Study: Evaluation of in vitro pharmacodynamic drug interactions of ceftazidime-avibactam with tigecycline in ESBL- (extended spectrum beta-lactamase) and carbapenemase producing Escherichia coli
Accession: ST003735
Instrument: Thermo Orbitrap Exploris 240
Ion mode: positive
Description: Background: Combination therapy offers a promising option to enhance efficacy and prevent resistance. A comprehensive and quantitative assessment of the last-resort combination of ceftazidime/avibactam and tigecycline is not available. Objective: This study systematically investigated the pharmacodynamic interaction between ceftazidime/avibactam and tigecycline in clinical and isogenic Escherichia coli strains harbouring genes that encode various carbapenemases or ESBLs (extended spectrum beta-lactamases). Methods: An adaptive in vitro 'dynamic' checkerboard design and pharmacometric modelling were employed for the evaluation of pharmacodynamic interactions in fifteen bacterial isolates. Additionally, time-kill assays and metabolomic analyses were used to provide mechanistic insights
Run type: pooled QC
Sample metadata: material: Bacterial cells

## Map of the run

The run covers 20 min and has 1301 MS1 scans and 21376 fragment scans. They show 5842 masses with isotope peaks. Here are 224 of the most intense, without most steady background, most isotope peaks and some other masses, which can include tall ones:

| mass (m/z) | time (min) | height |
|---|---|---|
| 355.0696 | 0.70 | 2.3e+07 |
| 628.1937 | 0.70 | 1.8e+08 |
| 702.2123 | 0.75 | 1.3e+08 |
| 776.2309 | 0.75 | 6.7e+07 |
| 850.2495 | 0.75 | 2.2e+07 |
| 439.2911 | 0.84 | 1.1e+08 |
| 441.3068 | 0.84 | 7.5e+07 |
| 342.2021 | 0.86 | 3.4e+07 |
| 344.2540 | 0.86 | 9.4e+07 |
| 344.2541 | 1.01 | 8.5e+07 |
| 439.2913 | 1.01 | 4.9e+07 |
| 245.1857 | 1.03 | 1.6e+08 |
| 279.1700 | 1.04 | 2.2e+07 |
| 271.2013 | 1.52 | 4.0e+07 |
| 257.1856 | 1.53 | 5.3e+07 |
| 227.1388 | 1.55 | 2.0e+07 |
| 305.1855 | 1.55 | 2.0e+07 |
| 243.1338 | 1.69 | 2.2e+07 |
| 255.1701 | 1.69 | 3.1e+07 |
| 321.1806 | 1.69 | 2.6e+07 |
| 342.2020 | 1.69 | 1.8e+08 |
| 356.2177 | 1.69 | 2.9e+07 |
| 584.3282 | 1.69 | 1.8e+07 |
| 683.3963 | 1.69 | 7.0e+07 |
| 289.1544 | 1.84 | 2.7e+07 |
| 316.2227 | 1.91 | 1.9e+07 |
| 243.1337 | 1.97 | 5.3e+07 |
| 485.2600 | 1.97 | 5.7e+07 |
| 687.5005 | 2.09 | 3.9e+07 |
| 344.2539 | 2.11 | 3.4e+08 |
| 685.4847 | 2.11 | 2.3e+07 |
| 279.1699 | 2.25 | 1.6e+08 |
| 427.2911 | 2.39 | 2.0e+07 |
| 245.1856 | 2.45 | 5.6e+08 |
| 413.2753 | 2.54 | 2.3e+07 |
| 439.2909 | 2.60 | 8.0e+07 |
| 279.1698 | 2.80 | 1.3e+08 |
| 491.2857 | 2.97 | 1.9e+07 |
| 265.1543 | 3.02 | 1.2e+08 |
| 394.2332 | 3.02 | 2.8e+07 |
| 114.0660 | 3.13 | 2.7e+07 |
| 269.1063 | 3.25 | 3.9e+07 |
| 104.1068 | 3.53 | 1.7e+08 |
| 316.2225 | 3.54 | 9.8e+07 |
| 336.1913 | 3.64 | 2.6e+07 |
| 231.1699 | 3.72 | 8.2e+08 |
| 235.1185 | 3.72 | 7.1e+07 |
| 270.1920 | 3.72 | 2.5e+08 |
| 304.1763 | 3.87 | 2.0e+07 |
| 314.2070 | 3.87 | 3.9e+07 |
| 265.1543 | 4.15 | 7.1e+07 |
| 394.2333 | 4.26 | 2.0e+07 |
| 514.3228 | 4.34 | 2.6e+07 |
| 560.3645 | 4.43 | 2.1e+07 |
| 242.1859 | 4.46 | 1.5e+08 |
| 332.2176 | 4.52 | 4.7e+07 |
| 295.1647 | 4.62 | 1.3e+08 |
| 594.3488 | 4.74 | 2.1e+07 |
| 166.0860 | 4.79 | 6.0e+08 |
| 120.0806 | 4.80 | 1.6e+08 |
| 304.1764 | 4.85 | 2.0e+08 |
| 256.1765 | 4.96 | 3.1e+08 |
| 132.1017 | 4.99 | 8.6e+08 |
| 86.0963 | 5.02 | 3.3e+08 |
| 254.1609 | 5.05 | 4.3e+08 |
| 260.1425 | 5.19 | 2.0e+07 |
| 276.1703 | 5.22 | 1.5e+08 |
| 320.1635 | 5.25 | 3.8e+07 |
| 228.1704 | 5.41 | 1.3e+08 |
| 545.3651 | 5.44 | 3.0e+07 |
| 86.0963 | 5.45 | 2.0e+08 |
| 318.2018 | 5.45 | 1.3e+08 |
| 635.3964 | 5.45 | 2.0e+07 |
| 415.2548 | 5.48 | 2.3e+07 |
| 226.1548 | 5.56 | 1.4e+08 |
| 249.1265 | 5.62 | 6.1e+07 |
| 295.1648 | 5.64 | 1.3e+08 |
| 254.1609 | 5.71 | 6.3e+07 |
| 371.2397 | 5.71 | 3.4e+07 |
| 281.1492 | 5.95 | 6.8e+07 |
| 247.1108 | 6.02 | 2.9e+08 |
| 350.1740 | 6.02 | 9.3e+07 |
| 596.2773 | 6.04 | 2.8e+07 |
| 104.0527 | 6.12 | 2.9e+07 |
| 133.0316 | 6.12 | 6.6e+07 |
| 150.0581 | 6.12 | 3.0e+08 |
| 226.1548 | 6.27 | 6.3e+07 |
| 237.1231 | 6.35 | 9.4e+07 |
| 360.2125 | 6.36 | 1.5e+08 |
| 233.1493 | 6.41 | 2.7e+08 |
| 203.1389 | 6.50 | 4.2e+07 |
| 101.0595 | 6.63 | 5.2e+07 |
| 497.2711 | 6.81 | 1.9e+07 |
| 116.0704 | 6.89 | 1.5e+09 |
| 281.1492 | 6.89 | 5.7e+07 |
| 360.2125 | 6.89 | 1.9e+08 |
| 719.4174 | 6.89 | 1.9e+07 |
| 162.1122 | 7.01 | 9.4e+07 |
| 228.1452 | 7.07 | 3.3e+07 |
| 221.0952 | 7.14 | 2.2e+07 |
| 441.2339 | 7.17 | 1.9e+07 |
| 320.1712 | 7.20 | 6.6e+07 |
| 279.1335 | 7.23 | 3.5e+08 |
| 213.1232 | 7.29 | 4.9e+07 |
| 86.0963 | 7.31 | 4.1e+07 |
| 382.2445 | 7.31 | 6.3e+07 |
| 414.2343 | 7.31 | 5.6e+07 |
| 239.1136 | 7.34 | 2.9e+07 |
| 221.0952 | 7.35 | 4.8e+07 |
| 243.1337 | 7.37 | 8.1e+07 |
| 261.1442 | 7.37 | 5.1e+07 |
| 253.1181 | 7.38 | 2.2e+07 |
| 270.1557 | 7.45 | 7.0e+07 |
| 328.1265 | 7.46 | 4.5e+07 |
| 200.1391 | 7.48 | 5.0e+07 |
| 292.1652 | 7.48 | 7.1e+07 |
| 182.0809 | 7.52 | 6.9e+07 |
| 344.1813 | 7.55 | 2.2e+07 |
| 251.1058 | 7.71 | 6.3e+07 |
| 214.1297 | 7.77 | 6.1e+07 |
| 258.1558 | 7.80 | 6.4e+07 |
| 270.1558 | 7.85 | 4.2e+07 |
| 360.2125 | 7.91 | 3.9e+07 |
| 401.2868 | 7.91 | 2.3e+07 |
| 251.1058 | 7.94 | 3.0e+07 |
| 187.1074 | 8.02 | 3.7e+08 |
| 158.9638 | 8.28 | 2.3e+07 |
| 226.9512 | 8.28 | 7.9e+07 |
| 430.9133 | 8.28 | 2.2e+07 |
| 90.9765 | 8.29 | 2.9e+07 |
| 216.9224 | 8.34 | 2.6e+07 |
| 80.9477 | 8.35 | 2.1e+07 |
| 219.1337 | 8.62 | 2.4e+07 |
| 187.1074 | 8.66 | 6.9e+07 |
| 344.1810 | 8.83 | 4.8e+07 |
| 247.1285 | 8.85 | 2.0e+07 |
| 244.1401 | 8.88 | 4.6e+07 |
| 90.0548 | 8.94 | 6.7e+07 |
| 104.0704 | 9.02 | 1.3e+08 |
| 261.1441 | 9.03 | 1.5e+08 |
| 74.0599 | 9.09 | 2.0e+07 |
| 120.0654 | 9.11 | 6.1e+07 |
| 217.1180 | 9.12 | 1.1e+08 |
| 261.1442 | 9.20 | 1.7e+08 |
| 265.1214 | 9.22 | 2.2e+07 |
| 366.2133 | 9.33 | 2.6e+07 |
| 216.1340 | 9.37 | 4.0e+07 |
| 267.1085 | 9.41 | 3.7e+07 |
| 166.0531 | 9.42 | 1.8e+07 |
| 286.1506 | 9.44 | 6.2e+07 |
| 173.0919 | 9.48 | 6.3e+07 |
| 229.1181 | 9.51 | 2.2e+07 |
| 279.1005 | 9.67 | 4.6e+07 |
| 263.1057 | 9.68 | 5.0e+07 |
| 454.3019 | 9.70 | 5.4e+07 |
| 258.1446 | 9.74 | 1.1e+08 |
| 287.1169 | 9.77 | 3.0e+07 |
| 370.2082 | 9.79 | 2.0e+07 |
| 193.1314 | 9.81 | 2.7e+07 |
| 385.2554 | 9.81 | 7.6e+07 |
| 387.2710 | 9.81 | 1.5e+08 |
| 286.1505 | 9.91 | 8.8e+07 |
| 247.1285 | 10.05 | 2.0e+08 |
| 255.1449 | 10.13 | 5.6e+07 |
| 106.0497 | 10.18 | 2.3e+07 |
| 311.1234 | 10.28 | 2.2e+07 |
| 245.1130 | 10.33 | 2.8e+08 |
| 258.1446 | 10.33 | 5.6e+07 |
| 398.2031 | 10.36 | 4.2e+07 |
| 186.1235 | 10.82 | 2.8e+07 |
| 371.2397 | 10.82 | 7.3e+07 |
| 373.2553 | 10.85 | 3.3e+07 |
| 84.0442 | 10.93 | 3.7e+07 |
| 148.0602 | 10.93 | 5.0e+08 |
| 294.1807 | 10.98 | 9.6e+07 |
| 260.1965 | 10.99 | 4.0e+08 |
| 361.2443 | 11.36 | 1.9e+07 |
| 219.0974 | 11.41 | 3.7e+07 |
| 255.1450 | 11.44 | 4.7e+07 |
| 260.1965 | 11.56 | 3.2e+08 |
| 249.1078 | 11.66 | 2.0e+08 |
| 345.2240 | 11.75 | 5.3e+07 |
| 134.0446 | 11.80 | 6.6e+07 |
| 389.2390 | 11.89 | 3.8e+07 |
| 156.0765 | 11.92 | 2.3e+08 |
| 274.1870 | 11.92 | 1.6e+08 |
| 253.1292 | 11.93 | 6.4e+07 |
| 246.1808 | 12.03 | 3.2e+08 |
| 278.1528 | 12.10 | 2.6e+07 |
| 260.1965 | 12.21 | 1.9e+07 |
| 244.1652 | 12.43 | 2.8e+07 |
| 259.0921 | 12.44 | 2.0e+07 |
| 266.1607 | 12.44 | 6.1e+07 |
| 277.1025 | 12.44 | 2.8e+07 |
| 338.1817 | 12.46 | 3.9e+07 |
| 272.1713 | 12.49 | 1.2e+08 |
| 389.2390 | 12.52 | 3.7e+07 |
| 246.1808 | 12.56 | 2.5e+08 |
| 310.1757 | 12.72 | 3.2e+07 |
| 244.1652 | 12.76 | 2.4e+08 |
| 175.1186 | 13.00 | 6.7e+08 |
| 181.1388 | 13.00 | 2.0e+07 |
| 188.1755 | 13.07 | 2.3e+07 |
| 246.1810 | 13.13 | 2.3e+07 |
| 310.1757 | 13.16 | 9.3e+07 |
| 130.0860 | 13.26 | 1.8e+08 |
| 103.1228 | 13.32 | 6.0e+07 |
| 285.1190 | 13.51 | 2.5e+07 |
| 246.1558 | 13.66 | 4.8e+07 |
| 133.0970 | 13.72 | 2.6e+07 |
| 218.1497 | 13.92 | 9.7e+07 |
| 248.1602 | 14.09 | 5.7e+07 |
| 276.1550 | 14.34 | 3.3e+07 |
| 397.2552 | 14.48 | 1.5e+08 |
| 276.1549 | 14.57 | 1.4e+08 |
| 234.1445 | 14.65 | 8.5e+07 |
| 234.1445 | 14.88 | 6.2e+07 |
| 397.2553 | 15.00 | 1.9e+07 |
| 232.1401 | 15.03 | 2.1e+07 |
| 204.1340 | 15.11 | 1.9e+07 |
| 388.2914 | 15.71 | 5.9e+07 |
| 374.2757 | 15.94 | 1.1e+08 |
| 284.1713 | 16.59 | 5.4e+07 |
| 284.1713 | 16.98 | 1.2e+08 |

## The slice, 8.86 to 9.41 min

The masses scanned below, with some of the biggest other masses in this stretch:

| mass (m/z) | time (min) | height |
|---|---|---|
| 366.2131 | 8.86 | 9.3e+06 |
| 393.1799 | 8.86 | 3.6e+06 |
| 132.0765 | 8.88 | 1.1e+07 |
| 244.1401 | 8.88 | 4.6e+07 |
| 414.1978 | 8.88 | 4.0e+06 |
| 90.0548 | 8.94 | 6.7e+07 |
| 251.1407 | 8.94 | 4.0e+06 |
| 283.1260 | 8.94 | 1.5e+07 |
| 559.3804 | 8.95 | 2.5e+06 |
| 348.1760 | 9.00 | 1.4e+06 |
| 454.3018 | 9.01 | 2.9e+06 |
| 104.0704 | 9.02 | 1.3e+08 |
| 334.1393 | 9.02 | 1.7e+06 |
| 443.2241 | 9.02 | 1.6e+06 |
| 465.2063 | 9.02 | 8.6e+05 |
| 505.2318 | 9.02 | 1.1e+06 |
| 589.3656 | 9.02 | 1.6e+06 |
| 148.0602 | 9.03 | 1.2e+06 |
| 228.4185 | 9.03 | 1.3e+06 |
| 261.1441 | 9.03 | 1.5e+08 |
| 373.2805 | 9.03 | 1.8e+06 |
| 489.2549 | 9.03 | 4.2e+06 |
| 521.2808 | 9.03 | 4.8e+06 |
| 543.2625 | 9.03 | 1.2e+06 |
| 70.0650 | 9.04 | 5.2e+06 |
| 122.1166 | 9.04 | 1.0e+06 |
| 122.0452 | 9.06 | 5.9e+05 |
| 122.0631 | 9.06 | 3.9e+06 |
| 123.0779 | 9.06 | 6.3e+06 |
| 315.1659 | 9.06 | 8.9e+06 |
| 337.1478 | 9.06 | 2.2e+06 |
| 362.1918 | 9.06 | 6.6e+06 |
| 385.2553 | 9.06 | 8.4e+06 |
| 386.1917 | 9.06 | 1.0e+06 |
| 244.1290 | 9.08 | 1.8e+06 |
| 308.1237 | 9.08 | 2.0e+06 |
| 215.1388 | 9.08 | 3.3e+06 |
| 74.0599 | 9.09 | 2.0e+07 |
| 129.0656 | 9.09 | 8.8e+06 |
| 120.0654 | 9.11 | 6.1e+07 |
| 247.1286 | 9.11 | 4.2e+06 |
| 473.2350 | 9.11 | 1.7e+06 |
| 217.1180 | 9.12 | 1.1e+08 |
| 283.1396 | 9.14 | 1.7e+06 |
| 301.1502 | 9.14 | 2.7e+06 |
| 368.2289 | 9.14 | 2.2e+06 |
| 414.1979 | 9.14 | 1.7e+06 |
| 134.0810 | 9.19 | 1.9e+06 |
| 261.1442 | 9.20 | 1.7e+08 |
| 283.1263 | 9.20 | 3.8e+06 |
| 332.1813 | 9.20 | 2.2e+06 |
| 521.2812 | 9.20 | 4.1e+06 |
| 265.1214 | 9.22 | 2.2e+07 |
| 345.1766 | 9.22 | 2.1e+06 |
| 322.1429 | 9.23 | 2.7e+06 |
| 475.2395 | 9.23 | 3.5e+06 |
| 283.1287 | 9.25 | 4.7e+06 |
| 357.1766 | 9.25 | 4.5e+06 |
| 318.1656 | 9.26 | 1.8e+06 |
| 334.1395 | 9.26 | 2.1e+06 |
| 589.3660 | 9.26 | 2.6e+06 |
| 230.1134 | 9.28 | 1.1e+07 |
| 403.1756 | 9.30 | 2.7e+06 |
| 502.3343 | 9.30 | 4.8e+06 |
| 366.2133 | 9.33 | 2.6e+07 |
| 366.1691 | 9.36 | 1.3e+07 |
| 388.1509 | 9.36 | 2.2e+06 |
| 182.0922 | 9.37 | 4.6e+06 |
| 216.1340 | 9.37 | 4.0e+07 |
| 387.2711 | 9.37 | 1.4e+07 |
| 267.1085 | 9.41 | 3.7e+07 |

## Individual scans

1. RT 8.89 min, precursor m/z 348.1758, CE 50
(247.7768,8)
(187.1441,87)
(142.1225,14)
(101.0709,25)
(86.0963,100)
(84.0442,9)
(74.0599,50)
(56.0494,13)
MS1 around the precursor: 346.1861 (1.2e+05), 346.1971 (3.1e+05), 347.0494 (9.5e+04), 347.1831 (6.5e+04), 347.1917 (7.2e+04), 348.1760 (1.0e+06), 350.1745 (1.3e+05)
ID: [M+H]+ of C14H25N3O7; a weak lead is Thr-Ile-Asp, CCC(C)C(NC(=O)C(N)C(C)O)C(=O)NC(CC(=O)O)C(=O)O or something close to it. Class: Polypeptides.
Assigned peaks: 56.0494 = C3H6N+; 74.0599 = C3H8NO+; 84.0442 = C4H6NO+; 86.0963 = C5H12N+; 101.0709 = C4H9N2O+; 142.1225 = C8H16NO+; 187.1441 = C9H19N2O2+

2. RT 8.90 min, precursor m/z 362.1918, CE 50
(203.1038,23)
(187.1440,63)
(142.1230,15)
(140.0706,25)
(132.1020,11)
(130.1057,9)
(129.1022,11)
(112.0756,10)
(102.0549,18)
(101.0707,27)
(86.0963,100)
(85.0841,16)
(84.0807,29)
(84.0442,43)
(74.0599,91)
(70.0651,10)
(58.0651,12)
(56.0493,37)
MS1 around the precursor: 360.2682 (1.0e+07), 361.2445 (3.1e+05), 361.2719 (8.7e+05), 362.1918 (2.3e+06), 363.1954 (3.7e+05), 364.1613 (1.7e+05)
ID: [M+H]+ of C15H27N3O7; a weak lead is Thr-Glu-Ile, CCC(C)C(NC(=O)C(CCC(=O)O)NC(=O)C(N)C(C)O)C(=O)O or something close to it.
Assigned peaks: 56.0493 = C3H6N+; 58.0651 = C3H8N+; 70.0651 = C4H8N+; 74.0599 = C3H8NO+; 84.0442 = C4H6NO+; 84.0807 = C5H10N+; 86.0963 = C5H12N+; 101.0707 = C4H9N2O+; 102.0549 = C4H8NO2+; 112.0756 = C6H10NO+; 129.1022 = C6H13N2O+; 132.1020 = C6H14NO2+; 140.0706 = C7H10NO2+; 142.1230 = C8H16NO+; 187.1440 = C9H19N2O2+
Chance of each structure for C15H27N3O7 [M+H]+: Thr-Glu-Ile, CCC(C)C(NC(=O)C(CCC(=O)O)NC(=O)C(N)C(C)O)C(=O)O, p=0.17; Thr-Ile-Glu, CCC(C)C(NC(=O)C(N)C(C)O)C(=O)NC(CCC(=O)O)C(=O)O, p=0.03; none of these, p=0.80

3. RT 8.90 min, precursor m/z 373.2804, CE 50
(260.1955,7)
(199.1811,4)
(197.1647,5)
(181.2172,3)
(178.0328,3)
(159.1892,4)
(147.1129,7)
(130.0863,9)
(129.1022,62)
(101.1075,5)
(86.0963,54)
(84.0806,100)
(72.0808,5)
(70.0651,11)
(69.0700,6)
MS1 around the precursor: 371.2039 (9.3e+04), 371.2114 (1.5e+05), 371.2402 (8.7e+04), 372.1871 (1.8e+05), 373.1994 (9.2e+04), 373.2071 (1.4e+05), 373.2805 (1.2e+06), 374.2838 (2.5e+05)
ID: [M+H]+ of C18H36N4O4; a weak lead is Leu-Lys-Leu, CC(C)CC(N)C(=O)NC(CCCCN)C(=O)NC(CC(C)C)C(=O)O or something close to it. Class: Polypeptides.
Assigned peaks: 69.0700 = C5H9+; 70.0651 = C4H8N+; 72.0808 = C4H10N+; 84.0806 = C5H10N+; 86.0963 = C5H12N+; 101.1075 = C5H13N2+; 129.1022 = C6H13N2O+; 130.0863 = C6H12NO2+; 147.1129 = C6H15N2O2+; 197.1647 = C11H21N2O+; 199.1811 = C11H23N2O+

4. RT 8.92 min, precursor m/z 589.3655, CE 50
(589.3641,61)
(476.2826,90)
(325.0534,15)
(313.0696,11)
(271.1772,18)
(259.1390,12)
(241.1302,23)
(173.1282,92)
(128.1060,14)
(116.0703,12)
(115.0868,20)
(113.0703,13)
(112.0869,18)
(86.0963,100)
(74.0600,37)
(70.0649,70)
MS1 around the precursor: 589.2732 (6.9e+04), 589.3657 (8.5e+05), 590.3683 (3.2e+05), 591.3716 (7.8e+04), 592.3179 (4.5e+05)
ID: C25H49N8O8+; most likely C25H48N8O8 as [M+H]+. No structure assigned. Class: Carboxylic acids and derivatives.
Assigned peaks: 70.0649 = C4H8N+; 74.0600 = C3H8NO+; 86.0963 = C5H12N+; 112.0869 = C5H10N3+; 113.0703 = C5H9N2O+; 115.0868 = C5H11N2O+; 116.0703 = C5H10NO2+; 128.1060 = C7H14NO+; 173.1282 = C8H17N2O2+; 241.1302 = C10H17N4O3+; 259.1390 = C10H19N4O4+; 313.0696 = C17H13O6+; 476.2826 = C19H38N7O7+; 589.3641 = precursor

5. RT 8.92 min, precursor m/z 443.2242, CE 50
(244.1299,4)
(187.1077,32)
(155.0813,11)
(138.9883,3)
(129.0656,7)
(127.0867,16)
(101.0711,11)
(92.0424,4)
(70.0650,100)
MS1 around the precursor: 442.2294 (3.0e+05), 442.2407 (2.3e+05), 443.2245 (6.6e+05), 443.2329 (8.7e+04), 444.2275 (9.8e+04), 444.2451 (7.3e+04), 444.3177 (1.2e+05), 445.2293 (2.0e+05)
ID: C18H31N6O7+; most likely C18H30N6O7 as [M+H]+. No structure assigned. Class: Polypeptides.
Assigned peaks: 70.0650 = C4H8N+; 101.0711 = C4H9N2O+; 127.0867 = C6H11N2O+; 129.0656 = C5H9N2O2+; 155.0813 = C7H11N2O2+; 187.1077 = C8H15N2O3+
Chance of each structure for C18H30N6O7 [M+H]+: CC(N)C(=O)NCC(=O)NC(C)C(=O)NCC(=O)N1CCCC1C(=O)NC(C)C(=O)O (in silico), p=0.06; CC(NC(=O)C1CCCN1C(=O)CNC(=O)C(C)NC(=O)C(C)NC(=O)CN)C(=O)O (in silico), p=0.05; none of these, p=0.89

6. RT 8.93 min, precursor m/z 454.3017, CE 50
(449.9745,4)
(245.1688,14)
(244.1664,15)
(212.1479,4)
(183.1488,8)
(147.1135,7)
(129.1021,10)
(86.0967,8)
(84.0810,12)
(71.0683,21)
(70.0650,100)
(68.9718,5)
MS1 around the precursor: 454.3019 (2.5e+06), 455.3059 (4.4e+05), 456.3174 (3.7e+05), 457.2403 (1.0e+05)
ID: C22H40N5O5+; most likely C22H39N5O5 as [M+H]+. No structure assigned.
Assigned peaks: 70.0650 = C4H8N+; 84.0810 = C5H10N+; 86.0967 = C5H12N+; 129.1021 = C6H13N2O+; 147.1135 = C6H15N2O2+; 183.1488 = C10H19N2O+
Chance of each structure for C22H39N5O5 [M+H]+: CCC(C)C(N)C(=O)N1CCCC1C(=O)N1CCCC1C(=O)NC(CCCCN)C(=O)O (in silico), p=0.08; CC(C)CC(N)C(=O)N1CCCC1C(=O)N1CCCC1C(=O)NC(CCCCN)C(=O)O (in silico), p=0.06; none of these, p=0.86

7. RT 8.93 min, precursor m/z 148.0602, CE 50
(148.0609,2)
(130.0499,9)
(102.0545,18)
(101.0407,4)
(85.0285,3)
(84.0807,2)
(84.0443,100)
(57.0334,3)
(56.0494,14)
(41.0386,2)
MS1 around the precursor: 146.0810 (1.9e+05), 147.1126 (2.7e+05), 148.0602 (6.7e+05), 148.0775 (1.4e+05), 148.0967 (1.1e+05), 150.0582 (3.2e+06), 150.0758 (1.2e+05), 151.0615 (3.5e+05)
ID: Putatively glutamic acid (C5H9NO4, [M+H]+): NC(CCC(=O)O)C(=O)O. Belongs to Organic acids and derivatives / Carboxylic acids and derivatives.
Assigned peaks: 56.0494 = C3H6N+ loss of C2H4O4; 84.0443 = C4H6NO+ loss of CH2O2 + H2O; 85.0285 = C4H5O2+ loss of CH5NO2; 102.0545 = C4H8NO2+ loss of CH2O2; 130.0499 = C5H8NO3+ loss of H2O; 148.0609 = precursor

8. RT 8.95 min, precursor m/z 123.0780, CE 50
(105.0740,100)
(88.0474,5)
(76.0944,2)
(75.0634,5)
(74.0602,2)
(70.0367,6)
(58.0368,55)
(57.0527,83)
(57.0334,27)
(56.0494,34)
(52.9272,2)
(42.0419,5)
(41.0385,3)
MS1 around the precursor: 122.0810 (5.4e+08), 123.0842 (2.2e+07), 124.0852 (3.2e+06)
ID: By mass alone: 57.0334 C3H5O+, 56.0494 C3H6N+. The spectrum may be mixed.

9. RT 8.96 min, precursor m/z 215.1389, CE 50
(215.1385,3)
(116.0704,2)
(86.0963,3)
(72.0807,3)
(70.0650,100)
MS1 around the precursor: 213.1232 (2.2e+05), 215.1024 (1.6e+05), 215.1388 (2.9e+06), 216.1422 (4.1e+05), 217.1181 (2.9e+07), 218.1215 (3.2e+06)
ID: [M+H]+ of C10H18N2O3; probably H-Pro-Val-OH, CC(C)C(NC(=O)C1CCCN1)C(=O)O or a near isomer. Class: Carboxylic acids and derivatives.
Assigned peaks: 70.0650 = C4H8N+; 215.1385 = precursor

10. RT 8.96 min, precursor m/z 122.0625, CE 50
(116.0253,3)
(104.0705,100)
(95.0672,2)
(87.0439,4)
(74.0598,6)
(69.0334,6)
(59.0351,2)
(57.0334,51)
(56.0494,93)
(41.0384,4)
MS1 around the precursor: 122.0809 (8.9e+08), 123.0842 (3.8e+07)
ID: By mass alone: 74.0598 C3H8NO+. The spectrum may be mixed.

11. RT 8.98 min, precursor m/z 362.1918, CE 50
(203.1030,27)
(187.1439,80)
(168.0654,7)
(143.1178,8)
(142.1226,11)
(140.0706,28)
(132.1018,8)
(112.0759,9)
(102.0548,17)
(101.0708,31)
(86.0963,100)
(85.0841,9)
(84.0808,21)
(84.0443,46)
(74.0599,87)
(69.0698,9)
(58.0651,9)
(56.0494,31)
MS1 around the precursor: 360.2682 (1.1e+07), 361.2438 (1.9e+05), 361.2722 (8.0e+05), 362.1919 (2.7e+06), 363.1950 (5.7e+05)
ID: [M+H]+ of C15H27N3O7; a weak lead is Thr-Glu-Ile, CCC(C)C(NC(=O)C(CCC(=O)O)NC(=O)C(N)C(C)O)C(=O)O or something close to it.
Assigned peaks: 56.0494 = C3H6N+; 58.0651 = C3H8N+; 69.0698 = C5H9+; 74.0599 = C3H8NO+; 84.0443 = C4H6NO+; 84.0808 = C5H10N+; 86.0963 = C5H12N+; 101.0708 = C4H9N2O+; 102.0548 = C4H8NO2+; 112.0759 = C6H10NO+; 132.1018 = C6H14NO2+; 140.0706 = C7H10NO2+; 142.1226 = C8H16NO+; 143.1178 = C7H15N2O+; 168.0654 = C8H10NO3+; 187.1439 = C9H19N2O2+; 203.1030 = C8H15N2O4+
Chance of each structure for C15H27N3O7 [M+H]+: Thr-Glu-Ile, CCC(C)C(NC(=O)C(CCC(=O)O)NC(=O)C(N)C(C)O)C(=O)O, p=0.17; Thr-Ile-Glu, CCC(C)C(NC(=O)C(N)C(C)O)C(=O)NC(CCC(=O)O)C(=O)O, p=0.03; none of these, p=0.80

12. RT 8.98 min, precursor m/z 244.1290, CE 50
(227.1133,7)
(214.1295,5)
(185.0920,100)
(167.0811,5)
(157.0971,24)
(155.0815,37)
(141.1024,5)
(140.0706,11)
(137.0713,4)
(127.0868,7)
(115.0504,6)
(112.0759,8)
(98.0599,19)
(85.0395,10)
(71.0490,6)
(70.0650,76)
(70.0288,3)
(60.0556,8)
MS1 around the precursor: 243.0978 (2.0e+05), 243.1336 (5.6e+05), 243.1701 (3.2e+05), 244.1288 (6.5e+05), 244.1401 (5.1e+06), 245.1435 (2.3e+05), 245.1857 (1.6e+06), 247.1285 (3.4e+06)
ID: Tentative composition C10H18N3O4+. The spectrum may be mixed.
Assigned peaks: 70.0650 = C4H8N+; 71.0490 = C4H7O+; 85.0395 = C3H5N2O+; 98.0599 = C5H8NO+; 112.0759 = C6H10NO+; 115.0504 = C4H7N2O2+; 127.0868 = C6H11N2O+; 137.0713 = C7H9N2O+; 140.0706 = C7H10NO2+; 141.1024 = C7H13N2O+; 155.0815 = C7H11N2O2+ loss of C3H7NO2; 157.0971 = C7H13N2O2+ loss of C3H5NO2; 167.0811 = C8H11N2O2+ loss of C2H7NO2; 185.0920 = C8H13N2O3+ loss of C2H5NO

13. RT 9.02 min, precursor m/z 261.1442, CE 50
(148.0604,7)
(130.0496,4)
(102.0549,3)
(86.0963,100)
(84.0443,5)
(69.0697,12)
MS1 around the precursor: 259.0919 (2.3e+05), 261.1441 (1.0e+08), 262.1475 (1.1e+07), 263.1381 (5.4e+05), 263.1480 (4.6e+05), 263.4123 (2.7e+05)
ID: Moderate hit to Leu-Glu, OC(=O)CCC(NC(=O)C(N)CC(C)C)C(=O)O; C11H20N2O5 as [M+H]+. The formula is firmer than the structure. The spectrum does not separate it from Isoleucylglutamate (CCC(C)C(N)C(=O)NC(CCC(=O)O)C(=O)O). Belongs to Organic acids and derivatives > Carboxylic acids and derivatives.
Assigned peaks: 69.0697 = C5H9+; 84.0443 = C4H6NO+; 86.0963 = C5H12N+; 102.0549 = C4H8NO2+; 130.0496 = C5H8NO3+; 148.0604 = C5H10NO4+

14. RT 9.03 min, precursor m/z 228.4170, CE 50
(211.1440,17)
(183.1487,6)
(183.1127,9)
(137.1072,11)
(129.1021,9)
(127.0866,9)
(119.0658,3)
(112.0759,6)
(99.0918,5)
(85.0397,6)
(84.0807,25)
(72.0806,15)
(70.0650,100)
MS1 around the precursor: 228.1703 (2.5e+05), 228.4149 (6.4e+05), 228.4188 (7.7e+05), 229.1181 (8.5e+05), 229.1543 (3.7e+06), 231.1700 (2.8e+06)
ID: Not annotated. The spectrum may be mixed.

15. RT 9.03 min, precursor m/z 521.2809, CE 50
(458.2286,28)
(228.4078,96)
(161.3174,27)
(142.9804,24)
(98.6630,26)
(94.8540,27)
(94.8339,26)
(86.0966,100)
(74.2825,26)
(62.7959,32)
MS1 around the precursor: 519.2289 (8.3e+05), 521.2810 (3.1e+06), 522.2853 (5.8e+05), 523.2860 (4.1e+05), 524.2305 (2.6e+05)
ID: Appears at about the same time as scan 13, and together they fit one molecule, C11H20N2O5, as [M+H]+ there and [2M+H]+ here. So this ion is probably C22H41N4O10+.

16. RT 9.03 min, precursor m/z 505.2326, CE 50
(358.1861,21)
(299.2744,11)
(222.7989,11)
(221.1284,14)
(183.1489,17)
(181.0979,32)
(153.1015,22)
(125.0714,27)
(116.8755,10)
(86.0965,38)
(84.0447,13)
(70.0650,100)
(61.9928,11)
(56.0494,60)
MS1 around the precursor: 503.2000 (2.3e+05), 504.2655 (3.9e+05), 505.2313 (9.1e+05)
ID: Tentative composition C21H37N4O8S+.
Assigned peaks: 56.0494 = C3H6N+; 70.0650 = C4H8N+; 84.0447 = C4H6NO+; 86.0965 = C5H12N+; 125.0714 = C6H9N2O+; 153.1015 = C8H13N2O+; 181.0979 = C9H13N2O2+; 183.1489 = C10H19N2O+; 221.1284 = C12H17N2O2+; 358.1861 = C17H28NO7+

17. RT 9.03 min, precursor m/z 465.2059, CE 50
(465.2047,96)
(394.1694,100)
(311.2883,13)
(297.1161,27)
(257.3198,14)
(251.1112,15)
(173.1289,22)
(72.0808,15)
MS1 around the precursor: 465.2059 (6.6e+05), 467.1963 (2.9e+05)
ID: Elutes with scan 5, and the two masses fit one molecule, C18H30N6O7, as [M+H]+ there and [M+Na]+ here. The ion is then C18H30N6NaO7+.
Assigned peaks: 72.0808 = C4H10N+; 251.1112 = C9H16N4NaO3+; 297.1161 = C10H18N4NaO5+; 394.1694 = C15H25N5NaO6+ loss of C3H5NO; 465.2047 = precursor

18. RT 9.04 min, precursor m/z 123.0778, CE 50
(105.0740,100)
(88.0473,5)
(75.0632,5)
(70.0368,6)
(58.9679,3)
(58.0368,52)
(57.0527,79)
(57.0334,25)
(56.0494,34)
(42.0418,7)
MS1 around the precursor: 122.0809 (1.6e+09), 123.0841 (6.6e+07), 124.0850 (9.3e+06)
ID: By mass alone: 57.0334 C3H5O+, 56.0494 C3H6N+. The spectrum may be mixed.

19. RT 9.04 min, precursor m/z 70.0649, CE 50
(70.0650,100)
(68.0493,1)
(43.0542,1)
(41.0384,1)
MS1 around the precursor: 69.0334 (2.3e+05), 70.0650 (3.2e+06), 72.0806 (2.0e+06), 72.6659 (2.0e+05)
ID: The ion is C4H8N+. May be an in-source fragment.
Assigned peaks: 41.0384 = C3H5+ loss of CH3N; 43.0542 = C3H7+ loss of HCN; 70.0650 = precursor

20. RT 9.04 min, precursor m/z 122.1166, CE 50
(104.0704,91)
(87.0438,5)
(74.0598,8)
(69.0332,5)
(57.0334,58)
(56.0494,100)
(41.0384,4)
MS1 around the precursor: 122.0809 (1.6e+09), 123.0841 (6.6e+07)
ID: Not annotated. The spectrum may be mixed.

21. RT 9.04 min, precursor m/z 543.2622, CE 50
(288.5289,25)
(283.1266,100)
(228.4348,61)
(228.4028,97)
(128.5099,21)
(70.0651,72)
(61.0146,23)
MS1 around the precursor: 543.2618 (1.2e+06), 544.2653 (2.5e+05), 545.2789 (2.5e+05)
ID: Appears at about the same time as scan 13, and the two masses fit one molecule, C11H20N2O5, as [M+H]+ there and [2M+Na]+ here. The ion is then C22H40N4NaO10+.

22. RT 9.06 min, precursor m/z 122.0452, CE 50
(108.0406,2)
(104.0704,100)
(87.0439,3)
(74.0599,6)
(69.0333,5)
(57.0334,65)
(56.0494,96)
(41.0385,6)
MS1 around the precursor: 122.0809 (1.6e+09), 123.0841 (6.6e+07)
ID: Tentative composition C3H8NO4+. The spectrum may be mixed.

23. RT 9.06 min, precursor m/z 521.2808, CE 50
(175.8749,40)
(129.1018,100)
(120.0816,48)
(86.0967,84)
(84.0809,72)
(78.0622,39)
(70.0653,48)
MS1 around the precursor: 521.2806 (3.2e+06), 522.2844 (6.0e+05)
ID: Elutes with scan 13, and the two masses fit one molecule, C11H20N2O5, as [M+H]+ there and [2M+H]+ here. [2M+H]+ of C11H20N2O5; probably Leu-Glu, CC(C)CC(N)C(=O)NC(CCC(=O)O)C(=O)O or a near isomer. Class: Carboxylic acids and derivatives. Another ion of the same compound would help confirm this.
Assigned peaks: 70.0653 = C4H8N+; 84.0809 = C5H10N+; 86.0967 = C5H12N+; 120.0816 = C8H10N+; 129.1018 = C6H13N2O+

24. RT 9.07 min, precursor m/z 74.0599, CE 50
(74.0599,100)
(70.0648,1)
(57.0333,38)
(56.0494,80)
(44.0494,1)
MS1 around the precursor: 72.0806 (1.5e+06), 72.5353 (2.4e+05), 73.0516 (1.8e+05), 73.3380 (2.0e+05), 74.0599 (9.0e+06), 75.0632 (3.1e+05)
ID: C3H8NO+; most likely C3H7NO as [M+H]+. No structure assigned.
Assigned peaks: 56.0494 = C3H6N+ loss of H2O; 57.0333 = C3H5O+ loss of NH3; 74.0599 = precursor
Chance of each structure for C3H7NO [M+H]+: Aminoacetone, CC(=O)CN, p=0.23; none of these, p=0.77

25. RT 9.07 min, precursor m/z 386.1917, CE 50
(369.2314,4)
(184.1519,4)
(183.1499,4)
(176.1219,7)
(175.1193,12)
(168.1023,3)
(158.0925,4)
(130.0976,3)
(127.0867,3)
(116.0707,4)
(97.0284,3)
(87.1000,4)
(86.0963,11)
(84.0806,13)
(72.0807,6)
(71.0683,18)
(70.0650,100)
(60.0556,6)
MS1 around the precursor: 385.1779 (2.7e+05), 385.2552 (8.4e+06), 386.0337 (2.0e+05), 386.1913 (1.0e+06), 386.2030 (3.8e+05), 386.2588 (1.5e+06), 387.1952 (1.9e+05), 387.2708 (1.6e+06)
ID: Tentative composition C17H28N3O7+. The call may need more than this one scan. The spectrum may be mixed.
Assigned peaks: 70.0650 = C4H8N+; 72.0807 = C4H10N+; 84.0806 = C5H10N+; 86.0963 = C5H12N+; 183.1499 = C10H19N2O+

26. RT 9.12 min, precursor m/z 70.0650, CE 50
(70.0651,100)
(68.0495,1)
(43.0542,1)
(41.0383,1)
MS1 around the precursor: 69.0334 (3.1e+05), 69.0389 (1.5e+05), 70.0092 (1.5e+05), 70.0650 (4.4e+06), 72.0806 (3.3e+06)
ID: The ion is C4H8N+.
Assigned peaks: 41.0383 = C3H5+ loss of CH3N; 43.0542 = C3H7+ loss of HCN; 70.0651 = precursor

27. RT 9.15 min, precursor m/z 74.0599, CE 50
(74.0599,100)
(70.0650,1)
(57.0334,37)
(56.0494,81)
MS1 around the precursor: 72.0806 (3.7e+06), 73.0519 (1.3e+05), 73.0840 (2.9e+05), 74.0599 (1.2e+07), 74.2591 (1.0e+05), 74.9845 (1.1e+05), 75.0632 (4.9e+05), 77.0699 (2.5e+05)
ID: C3H8NO+; most likely C3H7NO as [M+H]+. No structure assigned.
Assigned peaks: 56.0494 = C3H6N+ loss of H2O; 57.0334 = C3H5O+ loss of NH3; 74.0599 = precursor
Chance of each structure for C3H7NO [M+H]+: Aminoacetone, CC(=O)CN, p=0.23; none of these, p=0.77

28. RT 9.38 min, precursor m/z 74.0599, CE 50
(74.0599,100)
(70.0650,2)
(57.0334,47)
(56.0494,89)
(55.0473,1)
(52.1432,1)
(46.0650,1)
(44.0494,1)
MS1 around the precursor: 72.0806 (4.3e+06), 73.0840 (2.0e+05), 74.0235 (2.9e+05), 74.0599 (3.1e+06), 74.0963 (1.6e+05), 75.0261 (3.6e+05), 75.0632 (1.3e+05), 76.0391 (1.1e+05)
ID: C3H8NO+; most likely C3H7NO as [M+H]+. No structure assigned.
Assigned peaks: 56.0494 = C3H6N+ loss of H2O; 57.0334 = C3H5O+ loss of NH3; 74.0599 = precursor
Chance of each structure for C3H7NO [M+H]+: Aminoacetone, CC(=O)CN, p=0.22; Propanamide, CCC(N)=O, p=0.09; 2-aminoprop-2-en-1-ol, C=C(N)CO, p=0.03; none of these, p=0.66

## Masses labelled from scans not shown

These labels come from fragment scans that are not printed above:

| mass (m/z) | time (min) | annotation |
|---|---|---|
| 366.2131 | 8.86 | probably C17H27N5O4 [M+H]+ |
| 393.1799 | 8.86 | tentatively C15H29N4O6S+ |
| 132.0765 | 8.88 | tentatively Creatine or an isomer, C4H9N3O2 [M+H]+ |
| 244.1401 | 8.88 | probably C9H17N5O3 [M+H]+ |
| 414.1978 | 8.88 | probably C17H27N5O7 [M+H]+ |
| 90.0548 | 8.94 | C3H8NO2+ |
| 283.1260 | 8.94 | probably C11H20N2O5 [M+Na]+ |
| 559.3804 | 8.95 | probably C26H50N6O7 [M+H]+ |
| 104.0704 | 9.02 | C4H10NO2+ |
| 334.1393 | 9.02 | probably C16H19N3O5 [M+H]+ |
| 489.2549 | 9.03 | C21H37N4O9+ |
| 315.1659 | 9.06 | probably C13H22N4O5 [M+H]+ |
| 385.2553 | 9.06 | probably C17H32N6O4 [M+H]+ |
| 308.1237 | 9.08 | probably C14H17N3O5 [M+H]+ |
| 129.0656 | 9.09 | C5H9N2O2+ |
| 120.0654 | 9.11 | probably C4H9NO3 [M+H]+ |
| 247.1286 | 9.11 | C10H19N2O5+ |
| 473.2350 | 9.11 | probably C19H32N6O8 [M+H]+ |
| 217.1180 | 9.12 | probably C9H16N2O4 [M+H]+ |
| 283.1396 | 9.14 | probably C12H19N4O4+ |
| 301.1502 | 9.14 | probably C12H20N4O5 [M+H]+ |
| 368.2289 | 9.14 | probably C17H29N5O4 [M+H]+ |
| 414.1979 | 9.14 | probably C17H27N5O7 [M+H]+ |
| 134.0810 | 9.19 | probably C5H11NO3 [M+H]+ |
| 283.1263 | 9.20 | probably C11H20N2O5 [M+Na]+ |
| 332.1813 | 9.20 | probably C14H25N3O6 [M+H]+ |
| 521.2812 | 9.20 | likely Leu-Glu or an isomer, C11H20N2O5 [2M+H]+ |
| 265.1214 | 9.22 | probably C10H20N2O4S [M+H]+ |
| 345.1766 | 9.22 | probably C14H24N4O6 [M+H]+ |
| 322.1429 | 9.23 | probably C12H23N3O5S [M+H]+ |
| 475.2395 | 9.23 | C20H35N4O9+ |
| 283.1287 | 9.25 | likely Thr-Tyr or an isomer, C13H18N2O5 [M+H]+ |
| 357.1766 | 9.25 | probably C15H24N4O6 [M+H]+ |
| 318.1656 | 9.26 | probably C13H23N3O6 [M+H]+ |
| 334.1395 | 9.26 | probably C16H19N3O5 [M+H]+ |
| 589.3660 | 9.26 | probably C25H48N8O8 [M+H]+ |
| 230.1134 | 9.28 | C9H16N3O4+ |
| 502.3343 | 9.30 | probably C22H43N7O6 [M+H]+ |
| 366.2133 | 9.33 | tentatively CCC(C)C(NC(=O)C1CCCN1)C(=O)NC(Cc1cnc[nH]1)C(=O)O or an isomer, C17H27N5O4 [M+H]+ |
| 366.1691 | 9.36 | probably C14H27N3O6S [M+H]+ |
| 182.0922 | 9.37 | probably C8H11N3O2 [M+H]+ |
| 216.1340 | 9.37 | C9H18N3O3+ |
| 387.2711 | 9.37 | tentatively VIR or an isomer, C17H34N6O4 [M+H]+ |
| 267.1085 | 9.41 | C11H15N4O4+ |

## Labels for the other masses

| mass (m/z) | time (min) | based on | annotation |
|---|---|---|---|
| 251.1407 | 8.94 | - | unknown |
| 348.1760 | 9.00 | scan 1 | tentatively Thr-Ile-Asp or an isomer, C14H25N3O7 [M+H]+ |
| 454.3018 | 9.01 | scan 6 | probably C22H39N5O5 [M+H]+ |
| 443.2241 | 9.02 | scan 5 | probably C18H30N6O7 [M+H]+ |
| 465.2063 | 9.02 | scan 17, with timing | probably [M+Na]+ of the molecule that gives 443.2241 (C18H30N6O7) |
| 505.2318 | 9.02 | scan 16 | tentatively C21H37N4O8S+ |
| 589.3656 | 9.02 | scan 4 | probably C25H48N8O8 [M+H]+ |
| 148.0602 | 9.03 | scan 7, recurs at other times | putatively glutamic acid, C5H9NO4 [M+H]+ (perhaps background, or a peak's tail) |
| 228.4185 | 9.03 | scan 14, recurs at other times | unknown (perhaps background, or a peak's tail) |
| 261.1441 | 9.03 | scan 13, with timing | probably [M+H]+ of the molecule that gives 521.2808 (likely Leu-Glu or an isomer) |
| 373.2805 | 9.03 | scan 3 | tentatively Leu-Lys-Leu or an isomer, C18H36N4O4 [M+H]+ |
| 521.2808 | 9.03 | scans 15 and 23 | likely Leu-Glu or an isomer, C11H20N2O5 [2M+H]+ |
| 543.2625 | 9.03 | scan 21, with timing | probably [2M+Na]+ of the molecule that gives 521.2808 (likely Leu-Glu or an isomer) |
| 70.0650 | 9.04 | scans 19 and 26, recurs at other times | C4H8N+ (perhaps background, or a peak's tail) |
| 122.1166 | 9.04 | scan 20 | unknown |
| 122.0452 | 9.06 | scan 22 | tentatively C3H8NO4+ (the spectrum may be mixed) |
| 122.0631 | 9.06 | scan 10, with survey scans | probably an isotope peak of 120.0654 |
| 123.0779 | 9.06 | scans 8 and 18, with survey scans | probably an isotope peak of 122.0809 |
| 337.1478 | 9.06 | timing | probably [M+Na]+ of the molecule that gives 315.1659 (C13H22N4O5) |
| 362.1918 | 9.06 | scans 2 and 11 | tentatively Thr-Glu-Ile or an isomer, C15H27N3O7 [M+H]+ |
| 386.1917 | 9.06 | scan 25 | tentatively C17H28N3O7+ (the spectrum may be mixed) |
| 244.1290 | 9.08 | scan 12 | tentatively C10H18N3O4+ (the spectrum may be mixed) |
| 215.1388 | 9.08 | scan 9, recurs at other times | likely H-Pro-Val-OH or an isomer, C10H18N2O3 [M+H]+ (perhaps background, or a peak's tail) |
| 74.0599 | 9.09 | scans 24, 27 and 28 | probably C3H7NO [M+H]+ |
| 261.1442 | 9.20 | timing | probably [M+H]+ of the molecule that gives 521.2812 (likely Leu-Glu or an isomer) |
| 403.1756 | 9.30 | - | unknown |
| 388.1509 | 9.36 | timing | probably [M+Na]+ of the molecule that gives 366.1691 (C14H27N3O6S) |

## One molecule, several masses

- At 9.02 min, 2 masses probably come from one molecule, C18H30N6O7: 443.2241 [M+H]+ and 465.2063 [M+Na]+.
- At 9.03 min, 3 masses probably come from one molecule, likely Leu-Glu or an isomer (C11H20N2O5): 521.2808 [2M+H]+, 261.1441 [M+H]+ and 543.2625 [2M+Na]+.
- At 9.06 min, 2 masses probably come from one molecule, C13H22N4O5: 315.1659 [M+H]+ and 337.1478 [M+Na]+.
- At 9.20 min, 2 masses probably come from one molecule, likely Leu-Glu or an isomer (C11H20N2O5): 521.2812 [2M+H]+ and 261.1442 [M+H]+.
- At 9.36 min, 2 masses probably come from one molecule, C14H27N3O6S: 366.1691 [M+H]+ and 388.1509 [M+Na]+.